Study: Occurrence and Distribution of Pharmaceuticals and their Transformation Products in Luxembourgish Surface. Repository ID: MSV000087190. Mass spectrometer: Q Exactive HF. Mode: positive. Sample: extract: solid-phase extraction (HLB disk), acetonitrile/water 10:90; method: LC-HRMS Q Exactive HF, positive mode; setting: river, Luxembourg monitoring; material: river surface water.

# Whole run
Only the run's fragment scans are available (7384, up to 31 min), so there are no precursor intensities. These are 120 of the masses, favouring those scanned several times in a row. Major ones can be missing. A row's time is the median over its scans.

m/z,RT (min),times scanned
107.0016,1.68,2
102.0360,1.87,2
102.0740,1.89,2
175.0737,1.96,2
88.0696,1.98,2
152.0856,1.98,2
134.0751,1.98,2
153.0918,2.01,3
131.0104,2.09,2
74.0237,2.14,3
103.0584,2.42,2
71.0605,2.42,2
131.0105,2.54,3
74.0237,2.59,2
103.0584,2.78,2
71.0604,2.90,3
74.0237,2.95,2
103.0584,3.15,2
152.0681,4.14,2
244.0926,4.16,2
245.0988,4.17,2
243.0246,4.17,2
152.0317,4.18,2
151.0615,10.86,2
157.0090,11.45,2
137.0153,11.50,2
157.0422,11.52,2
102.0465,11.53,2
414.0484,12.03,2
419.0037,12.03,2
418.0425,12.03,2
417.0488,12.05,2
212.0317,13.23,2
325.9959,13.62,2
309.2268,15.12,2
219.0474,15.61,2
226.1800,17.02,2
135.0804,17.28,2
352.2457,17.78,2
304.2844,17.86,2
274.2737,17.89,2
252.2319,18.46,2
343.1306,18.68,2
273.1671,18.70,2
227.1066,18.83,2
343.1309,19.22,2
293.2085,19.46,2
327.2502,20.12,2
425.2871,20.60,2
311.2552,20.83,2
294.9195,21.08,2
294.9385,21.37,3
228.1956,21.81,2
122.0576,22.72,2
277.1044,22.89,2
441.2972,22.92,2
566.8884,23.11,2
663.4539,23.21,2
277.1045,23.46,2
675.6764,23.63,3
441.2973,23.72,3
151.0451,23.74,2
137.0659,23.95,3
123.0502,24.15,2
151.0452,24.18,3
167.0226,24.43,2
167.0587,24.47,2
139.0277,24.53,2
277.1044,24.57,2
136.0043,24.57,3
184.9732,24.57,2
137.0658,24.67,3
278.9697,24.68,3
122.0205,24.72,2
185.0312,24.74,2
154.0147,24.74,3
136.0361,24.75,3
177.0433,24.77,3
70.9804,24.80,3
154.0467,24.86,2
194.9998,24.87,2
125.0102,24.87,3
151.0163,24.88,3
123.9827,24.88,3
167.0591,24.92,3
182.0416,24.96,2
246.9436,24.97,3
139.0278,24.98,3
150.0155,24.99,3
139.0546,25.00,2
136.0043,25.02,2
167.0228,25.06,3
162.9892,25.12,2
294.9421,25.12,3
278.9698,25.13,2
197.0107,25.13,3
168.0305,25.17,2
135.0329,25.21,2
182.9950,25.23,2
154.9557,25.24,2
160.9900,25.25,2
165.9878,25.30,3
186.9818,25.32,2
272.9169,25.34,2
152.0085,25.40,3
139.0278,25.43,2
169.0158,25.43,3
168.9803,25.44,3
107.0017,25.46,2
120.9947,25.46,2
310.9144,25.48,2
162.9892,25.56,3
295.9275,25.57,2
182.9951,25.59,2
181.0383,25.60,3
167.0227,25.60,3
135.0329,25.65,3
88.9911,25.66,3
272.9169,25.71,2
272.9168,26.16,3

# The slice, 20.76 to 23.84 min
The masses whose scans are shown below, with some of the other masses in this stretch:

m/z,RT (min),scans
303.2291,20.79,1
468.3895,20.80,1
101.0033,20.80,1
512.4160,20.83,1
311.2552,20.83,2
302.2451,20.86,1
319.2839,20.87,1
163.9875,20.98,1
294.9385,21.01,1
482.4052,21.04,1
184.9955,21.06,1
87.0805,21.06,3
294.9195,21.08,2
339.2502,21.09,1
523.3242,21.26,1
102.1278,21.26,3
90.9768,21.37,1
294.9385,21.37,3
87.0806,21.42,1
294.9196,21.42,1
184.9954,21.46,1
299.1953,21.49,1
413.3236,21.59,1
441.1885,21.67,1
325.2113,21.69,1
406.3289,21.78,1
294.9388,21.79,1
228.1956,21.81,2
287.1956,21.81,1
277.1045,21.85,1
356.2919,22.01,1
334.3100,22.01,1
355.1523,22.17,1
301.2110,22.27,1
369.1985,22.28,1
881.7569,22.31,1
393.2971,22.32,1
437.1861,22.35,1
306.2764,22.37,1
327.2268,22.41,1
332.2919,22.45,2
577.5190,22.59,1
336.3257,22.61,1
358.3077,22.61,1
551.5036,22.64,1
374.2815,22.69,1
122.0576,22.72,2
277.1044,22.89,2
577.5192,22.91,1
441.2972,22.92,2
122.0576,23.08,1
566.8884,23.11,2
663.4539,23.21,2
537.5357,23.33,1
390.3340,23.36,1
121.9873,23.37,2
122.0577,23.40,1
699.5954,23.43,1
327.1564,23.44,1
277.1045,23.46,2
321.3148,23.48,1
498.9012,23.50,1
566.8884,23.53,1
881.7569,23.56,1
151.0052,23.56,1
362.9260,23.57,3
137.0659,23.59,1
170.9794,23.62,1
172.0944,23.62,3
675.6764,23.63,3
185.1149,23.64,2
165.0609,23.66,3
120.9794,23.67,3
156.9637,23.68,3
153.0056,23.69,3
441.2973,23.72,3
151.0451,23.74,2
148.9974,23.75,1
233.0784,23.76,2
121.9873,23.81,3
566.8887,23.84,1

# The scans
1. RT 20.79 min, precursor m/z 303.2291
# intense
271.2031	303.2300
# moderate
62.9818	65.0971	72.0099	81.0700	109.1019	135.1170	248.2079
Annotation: Ion formula probably C18H32NaO2+. A better scan would help confirm this. (p = 0.72).
Assigned peaks:
  303.2300 C18H32NaO2+ precursor
  271.2031 C17H28NaO+ loss of CH4O
  135.1170 C10H15+
  109.1019 C8H13+
  81.0700 C6H9+

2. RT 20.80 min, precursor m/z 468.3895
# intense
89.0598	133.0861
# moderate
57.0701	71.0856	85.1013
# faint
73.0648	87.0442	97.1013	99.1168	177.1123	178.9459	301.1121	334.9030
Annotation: [M+NH4]+ of C24H50O7; a weak lead is Hexaethylene glycol monododecyl ether, CCCCCCCCCCCCOCCOCCOCCOCCOCCOCCO or something close to it. (p = 0.55). Likely class: Organooxygen compounds.
Assigned peaks:
  85.1013 C6H13+
  73.0648 C4H9O+
  71.0856 C5H11+
  57.0701 C4H9+

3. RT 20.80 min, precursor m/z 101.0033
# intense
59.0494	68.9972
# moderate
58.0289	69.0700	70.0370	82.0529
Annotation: Ion formula probably C2H6NaOS+. Another ion of the same compound would help confirm this.

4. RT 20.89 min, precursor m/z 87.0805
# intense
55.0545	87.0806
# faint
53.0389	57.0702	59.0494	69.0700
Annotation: C5H11O+; most likely C5H10O as [M+H]+. No structure assigned. (p = 1.00). Likely class: Organooxygen compounds.
Assigned peaks:
  87.0806 C5H11O+ precursor
  69.0700 C5H9+ loss of H2O
  55.0545 C4H7+ loss of CH4O
Structure candidates for C5H10O [M+H]+, most likely first:
  6% Pentanal, CCCCC=O
  5% 2-Pentanone, CCCC(C)=O
  5% Isovaleraldehyde, CC(C)CC=O
  84% not listed

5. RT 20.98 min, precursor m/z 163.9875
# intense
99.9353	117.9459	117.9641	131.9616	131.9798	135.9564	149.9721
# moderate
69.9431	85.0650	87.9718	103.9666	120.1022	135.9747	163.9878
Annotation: Reads as inorganic or metal-containing ion. (p = 0.80)

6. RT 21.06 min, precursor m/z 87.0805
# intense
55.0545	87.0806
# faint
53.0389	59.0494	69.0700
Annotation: C5H11O+; most likely C5H10O as [M+H]+. No structure assigned. (p = 1.00).
Assigned peaks:
  87.0806 C5H11O+ precursor
  69.0700 C5H9+ loss of H2O
  55.0545 C4H7+ loss of CH4O
Structure candidates for C5H10O [M+H]+, most likely first:
  6% Pentanal, CCCCC=O
  5% 2-Pentanone, CCCC(C)=O
  5% Isovaleraldehyde, CC(C)CC=O
  84% not listed

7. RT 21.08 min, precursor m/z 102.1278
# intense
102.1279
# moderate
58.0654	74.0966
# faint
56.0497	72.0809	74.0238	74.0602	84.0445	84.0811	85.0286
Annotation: C6H16N+; most likely C6H15N as [M+H]+. No structure assigned. (p = 0.98). Likely class: Organonitrogen compounds.
Assigned peaks:
  102.1279 C6H16N+ precursor
  74.0966 C4H12N+ loss of C2H4
  72.0809 C4H10N+ loss of C2H6
  58.0654 C3H8N+ loss of C3H8
Structure candidates for C6H15N [M+H]+, most likely first:
  56% Triethylamine, CCN(CC)CC
  4% hexylamine, CCCCCCN
  40% not listed

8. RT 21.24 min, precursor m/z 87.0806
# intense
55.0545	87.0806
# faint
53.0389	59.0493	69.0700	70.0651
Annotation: C5H11O+; most likely C5H10O as [M+H]+. No structure assigned. (p = 1.00).
Assigned peaks:
  87.0806 C5H11O+ precursor
  69.0700 C5H9+ loss of H2O
  55.0545 C4H7+ loss of CH4O
Structure candidates for C5H10O [M+H]+, most likely first:
  6% Pentanal, CCCCC=O
  5% 2-Pentanone, CCCC(C)=O
  5% Isovaleraldehyde, CC(C)CC=O
  84% not listed

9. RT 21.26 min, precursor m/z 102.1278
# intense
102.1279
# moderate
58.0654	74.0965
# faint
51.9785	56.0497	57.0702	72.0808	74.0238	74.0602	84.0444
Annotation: C6H16N+; most likely C6H15N as [M+H]+. No structure assigned. (p = 0.97). Likely class: Organonitrogen compounds.
Assigned peaks:
  102.1279 C6H16N+ precursor
  74.0965 C4H12N+ loss of C2H4
  72.0808 C4H10N+ loss of C2H6
  58.0654 C3H8N+ loss of C3H8
  57.0702 C4H9+ loss of C2H7N
Structure candidates for C6H15N [M+H]+, most likely first:
  56% Triethylamine, CCN(CC)CC
  4% hexylamine, CCCCCCN
  40% not listed

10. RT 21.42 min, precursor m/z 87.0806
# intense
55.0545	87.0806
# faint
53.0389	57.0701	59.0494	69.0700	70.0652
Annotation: C5H11O+; most likely C5H10O as [M+H]+. No structure assigned. (p = 1.00).
Assigned peaks:
  87.0806 C5H11O+ precursor
  69.0700 C5H9+ loss of H2O
  59.0494 C3H7O+ loss of C2H4
  55.0545 C4H7+ loss of CH4O
Structure candidates for C5H10O [M+H]+, most likely first:
  6% Pentanal, CCCCC=O
  5% 2-Pentanone, CCCC(C)=O
  5% Isovaleraldehyde, CC(C)CC=O
  84% not listed

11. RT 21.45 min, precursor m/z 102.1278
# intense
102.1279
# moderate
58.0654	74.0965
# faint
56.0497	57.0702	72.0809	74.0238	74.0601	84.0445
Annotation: C6H16N+; most likely C6H15N as [M+H]+. No structure assigned. (p = 0.96). Likely class: Organonitrogen compounds.
Assigned peaks:
  102.1279 C6H16N+ precursor
  74.0965 C4H12N+ loss of C2H4
  72.0809 C4H10N+ loss of C2H6
  58.0654 C3H8N+ loss of C3H8
Structure candidates for C6H15N [M+H]+, most likely first:
  56% Triethylamine, CCN(CC)CC
  4% hexylamine, CCCCCCN
  40% not listed

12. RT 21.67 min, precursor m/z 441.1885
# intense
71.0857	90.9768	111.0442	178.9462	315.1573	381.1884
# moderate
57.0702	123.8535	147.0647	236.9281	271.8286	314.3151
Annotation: Ion formula probably C23H30NaO7+.

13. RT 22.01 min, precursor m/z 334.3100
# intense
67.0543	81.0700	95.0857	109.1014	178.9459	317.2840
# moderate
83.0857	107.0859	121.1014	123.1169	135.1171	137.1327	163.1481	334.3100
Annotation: Ion formula C22H40NO+; adduct and structure open. (p = 1.00).
Assigned peaks:
  334.3100 C22H40NO+ precursor
  317.2840 C22H37O+ loss of NH3
  163.1481 C12H19+
  137.1327 C10H17+
  135.1171 C10H15+
  123.1169 C9H15+
  121.1014 C9H13+
  109.1014 C8H13+
  107.0859 C8H11+
  95.0857 C7H11+
  83.0857 C6H11+
  81.0700 C6H9+
  67.0543 C5H7+

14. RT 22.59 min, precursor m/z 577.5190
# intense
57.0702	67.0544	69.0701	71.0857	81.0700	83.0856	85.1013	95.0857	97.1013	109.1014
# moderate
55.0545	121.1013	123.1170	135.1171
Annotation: Ion formula probably C37H69O4+.
Assigned peaks:
  135.1171 C10H15+
  123.1170 C9H15+
  121.1013 C9H13+
  109.1014 C8H13+
  97.1013 C7H13+
  95.0857 C7H11+
  85.1013 C6H13+
  83.0856 C6H11+
  81.0700 C6H9+
  71.0857 C5H11+
  69.0701 C5H9+
  67.0544 C5H7+
  57.0702 C4H9+
  55.0545 C4H7+

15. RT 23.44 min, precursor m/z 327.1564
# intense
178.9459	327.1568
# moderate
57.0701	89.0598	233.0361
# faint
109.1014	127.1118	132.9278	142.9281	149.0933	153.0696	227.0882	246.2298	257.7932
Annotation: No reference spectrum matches. Formula: undetermined. Low-mass fragments fit 109.1014 C8H13+, 89.0598 C4H9O2+, 57.0701 C4H9+.

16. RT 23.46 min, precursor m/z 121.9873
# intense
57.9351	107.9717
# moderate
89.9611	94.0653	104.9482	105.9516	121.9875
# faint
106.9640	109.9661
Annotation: Reads as inorganic or metal-containing ion. (p = 0.80)

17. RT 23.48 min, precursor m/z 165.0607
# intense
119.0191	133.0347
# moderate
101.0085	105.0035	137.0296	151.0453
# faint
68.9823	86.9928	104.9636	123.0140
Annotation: Reads as magnesium adduct ion (MgC4H13O5+). (p = 0.94)

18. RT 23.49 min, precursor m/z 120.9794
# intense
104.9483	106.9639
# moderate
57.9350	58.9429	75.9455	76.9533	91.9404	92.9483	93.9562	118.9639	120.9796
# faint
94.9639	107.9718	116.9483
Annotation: Reads as inorganic or metal-containing ion. (p = 0.80)

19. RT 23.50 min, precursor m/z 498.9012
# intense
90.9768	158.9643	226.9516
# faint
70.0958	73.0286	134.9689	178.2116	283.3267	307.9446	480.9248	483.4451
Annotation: Reads as salt cluster ion. (p = 0.96)

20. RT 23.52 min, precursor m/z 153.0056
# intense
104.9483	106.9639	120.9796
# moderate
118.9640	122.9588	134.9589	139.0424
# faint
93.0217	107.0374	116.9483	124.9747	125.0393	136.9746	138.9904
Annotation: Reads as inorganic or metal-containing ion. (p = 0.80)

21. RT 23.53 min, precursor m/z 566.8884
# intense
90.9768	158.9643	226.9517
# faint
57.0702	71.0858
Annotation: Reads as salt cluster ion. (p = 0.80)

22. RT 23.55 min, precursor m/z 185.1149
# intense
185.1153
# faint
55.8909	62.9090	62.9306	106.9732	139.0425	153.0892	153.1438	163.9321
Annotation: Ion formula probably C8H18NaO3+. A better scan would help confirm this.

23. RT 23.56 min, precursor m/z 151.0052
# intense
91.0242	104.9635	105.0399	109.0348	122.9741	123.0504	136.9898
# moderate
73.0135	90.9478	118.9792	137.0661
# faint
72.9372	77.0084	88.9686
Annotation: Reads as iron adduct ion (FeC3H11O3+). A better scan would help confirm this. (p = 0.95)

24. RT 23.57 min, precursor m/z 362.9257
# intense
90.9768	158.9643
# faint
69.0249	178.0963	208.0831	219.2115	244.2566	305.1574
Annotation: Reads as salt cluster ion. A better scan would help confirm this. (p = 0.92)

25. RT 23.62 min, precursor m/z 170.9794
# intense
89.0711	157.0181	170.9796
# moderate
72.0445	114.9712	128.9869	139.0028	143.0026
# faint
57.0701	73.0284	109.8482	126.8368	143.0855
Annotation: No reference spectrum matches. Formula: undetermined.

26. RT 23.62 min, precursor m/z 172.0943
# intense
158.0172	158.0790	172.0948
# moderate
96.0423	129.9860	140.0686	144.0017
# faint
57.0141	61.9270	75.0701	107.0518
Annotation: Reads as magnesium adduct ion (MgC7H16O3+). (p = 0.76)

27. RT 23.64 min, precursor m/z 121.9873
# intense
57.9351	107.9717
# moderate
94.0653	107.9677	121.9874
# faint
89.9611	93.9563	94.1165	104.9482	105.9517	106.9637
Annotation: Reads as inorganic or metal-containing ion. (p = 0.80)

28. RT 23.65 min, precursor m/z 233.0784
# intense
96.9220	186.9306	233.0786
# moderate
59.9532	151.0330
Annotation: Ion formula probably C11H14NaO4+.

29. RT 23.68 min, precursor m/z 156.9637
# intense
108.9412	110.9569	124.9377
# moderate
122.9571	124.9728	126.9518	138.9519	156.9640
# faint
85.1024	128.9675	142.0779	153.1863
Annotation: Reads as inorganic or metal-containing ion. (p = 0.80)

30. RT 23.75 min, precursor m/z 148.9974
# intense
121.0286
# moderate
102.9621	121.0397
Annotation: Ion formula probably C2H7NaO4P+.

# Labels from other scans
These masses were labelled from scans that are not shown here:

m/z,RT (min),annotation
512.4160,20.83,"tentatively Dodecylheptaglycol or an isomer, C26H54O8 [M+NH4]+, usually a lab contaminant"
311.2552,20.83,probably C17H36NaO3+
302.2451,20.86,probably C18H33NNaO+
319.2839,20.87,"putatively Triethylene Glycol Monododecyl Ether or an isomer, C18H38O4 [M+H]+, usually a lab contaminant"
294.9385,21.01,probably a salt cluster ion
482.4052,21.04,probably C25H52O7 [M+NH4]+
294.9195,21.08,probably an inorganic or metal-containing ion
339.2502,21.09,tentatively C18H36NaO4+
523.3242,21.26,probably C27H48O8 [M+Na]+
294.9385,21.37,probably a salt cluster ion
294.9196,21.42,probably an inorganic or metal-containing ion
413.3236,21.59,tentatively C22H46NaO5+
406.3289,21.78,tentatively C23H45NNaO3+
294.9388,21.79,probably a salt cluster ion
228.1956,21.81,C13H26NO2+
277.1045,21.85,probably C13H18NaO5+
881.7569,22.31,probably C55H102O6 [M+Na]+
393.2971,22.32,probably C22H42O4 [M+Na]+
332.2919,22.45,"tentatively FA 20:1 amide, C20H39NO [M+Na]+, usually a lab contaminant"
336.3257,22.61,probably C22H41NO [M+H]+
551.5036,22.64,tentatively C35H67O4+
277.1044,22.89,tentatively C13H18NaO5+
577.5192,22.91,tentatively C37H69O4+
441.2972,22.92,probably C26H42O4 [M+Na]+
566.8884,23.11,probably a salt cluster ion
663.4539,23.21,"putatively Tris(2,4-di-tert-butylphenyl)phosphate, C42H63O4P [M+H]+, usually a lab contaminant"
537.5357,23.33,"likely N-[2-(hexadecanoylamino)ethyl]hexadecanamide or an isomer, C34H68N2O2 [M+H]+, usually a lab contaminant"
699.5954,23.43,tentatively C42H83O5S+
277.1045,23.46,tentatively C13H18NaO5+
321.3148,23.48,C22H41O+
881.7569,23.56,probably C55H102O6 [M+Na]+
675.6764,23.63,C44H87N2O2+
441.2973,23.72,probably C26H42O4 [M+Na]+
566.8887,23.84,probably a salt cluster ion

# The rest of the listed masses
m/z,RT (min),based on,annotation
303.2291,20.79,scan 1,tentatively C18H32NaO2+
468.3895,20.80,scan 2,"tentatively Hexaethylene glycol monododecyl ether or an isomer, C24H50O7 [M+NH4]+, usually a lab contaminant"
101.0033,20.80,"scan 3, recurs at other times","tentatively C2H6NaOS+ (perhaps background, or a peak's tail)"
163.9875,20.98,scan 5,probably an inorganic or metal-containing ion
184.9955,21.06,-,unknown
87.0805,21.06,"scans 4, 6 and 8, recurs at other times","probably C5H10O [M+H]+ (perhaps background, or a peak's tail)"
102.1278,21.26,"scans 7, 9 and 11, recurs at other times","probably C6H15N [M+H]+ (perhaps background, or a peak's tail)"
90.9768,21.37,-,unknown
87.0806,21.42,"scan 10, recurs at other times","probably C5H10O [M+H]+ (perhaps background, or a peak's tail)"
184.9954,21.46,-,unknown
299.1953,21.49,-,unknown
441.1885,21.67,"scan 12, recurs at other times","tentatively C23H30NaO7+ (perhaps background, or a peak's tail)"
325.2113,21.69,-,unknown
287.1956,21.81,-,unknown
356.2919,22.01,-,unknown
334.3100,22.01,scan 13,C22H40NO+
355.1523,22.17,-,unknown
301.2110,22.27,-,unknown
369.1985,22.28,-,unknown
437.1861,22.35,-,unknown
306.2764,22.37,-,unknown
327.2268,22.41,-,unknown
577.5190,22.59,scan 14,tentatively C37H69O4+
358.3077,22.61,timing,probably [M+Na]+ of the molecule that gives 336.3257 (C22H41NO)
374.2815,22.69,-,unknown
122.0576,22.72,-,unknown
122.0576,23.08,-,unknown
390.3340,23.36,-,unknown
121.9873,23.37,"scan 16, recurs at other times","probably an inorganic or metal-containing ion (perhaps background, or a peak's tail)"
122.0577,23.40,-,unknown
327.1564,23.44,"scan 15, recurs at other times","unknown (perhaps background, or a peak's tail)"
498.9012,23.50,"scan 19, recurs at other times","probably a salt cluster ion (perhaps background, or a peak's tail)"
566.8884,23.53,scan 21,probably a salt cluster ion
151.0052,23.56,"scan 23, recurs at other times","probably an iron adduct ion (perhaps background, or a peak's tail)"
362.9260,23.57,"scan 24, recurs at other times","probably a salt cluster ion (perhaps background, or a peak's tail)"
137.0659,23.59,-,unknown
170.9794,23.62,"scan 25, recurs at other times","unknown (perhaps background, or a peak's tail)"
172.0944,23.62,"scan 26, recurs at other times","probably a magnesium adduct ion (perhaps background, or a peak's tail)"
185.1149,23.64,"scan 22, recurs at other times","tentatively C8H18NaO3+ (perhaps background, or a peak's tail)"
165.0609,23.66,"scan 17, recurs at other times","probably a magnesium adduct ion (perhaps background, or a peak's tail)"
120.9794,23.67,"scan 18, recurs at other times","probably an inorganic or metal-containing ion (perhaps background, or a peak's tail)"
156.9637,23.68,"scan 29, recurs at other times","probably an inorganic or metal-containing ion (perhaps background, or a peak's tail)"
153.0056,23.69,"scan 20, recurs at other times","probably an inorganic or metal-containing ion (perhaps background, or a peak's tail)"
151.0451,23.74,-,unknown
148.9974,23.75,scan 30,tentatively C2H7NaO4P+
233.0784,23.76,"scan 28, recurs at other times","tentatively C11H14NaO4+ (perhaps background, or a peak's tail)"
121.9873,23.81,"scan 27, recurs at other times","probably an inorganic or metal-containing ion (perhaps background, or a peak's tail)"

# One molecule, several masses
- At 22.61 min, 2 masses probably come from one molecule, C22H41NO: 336.3257 [M+H]+ and 358.3077 [M+Na]+.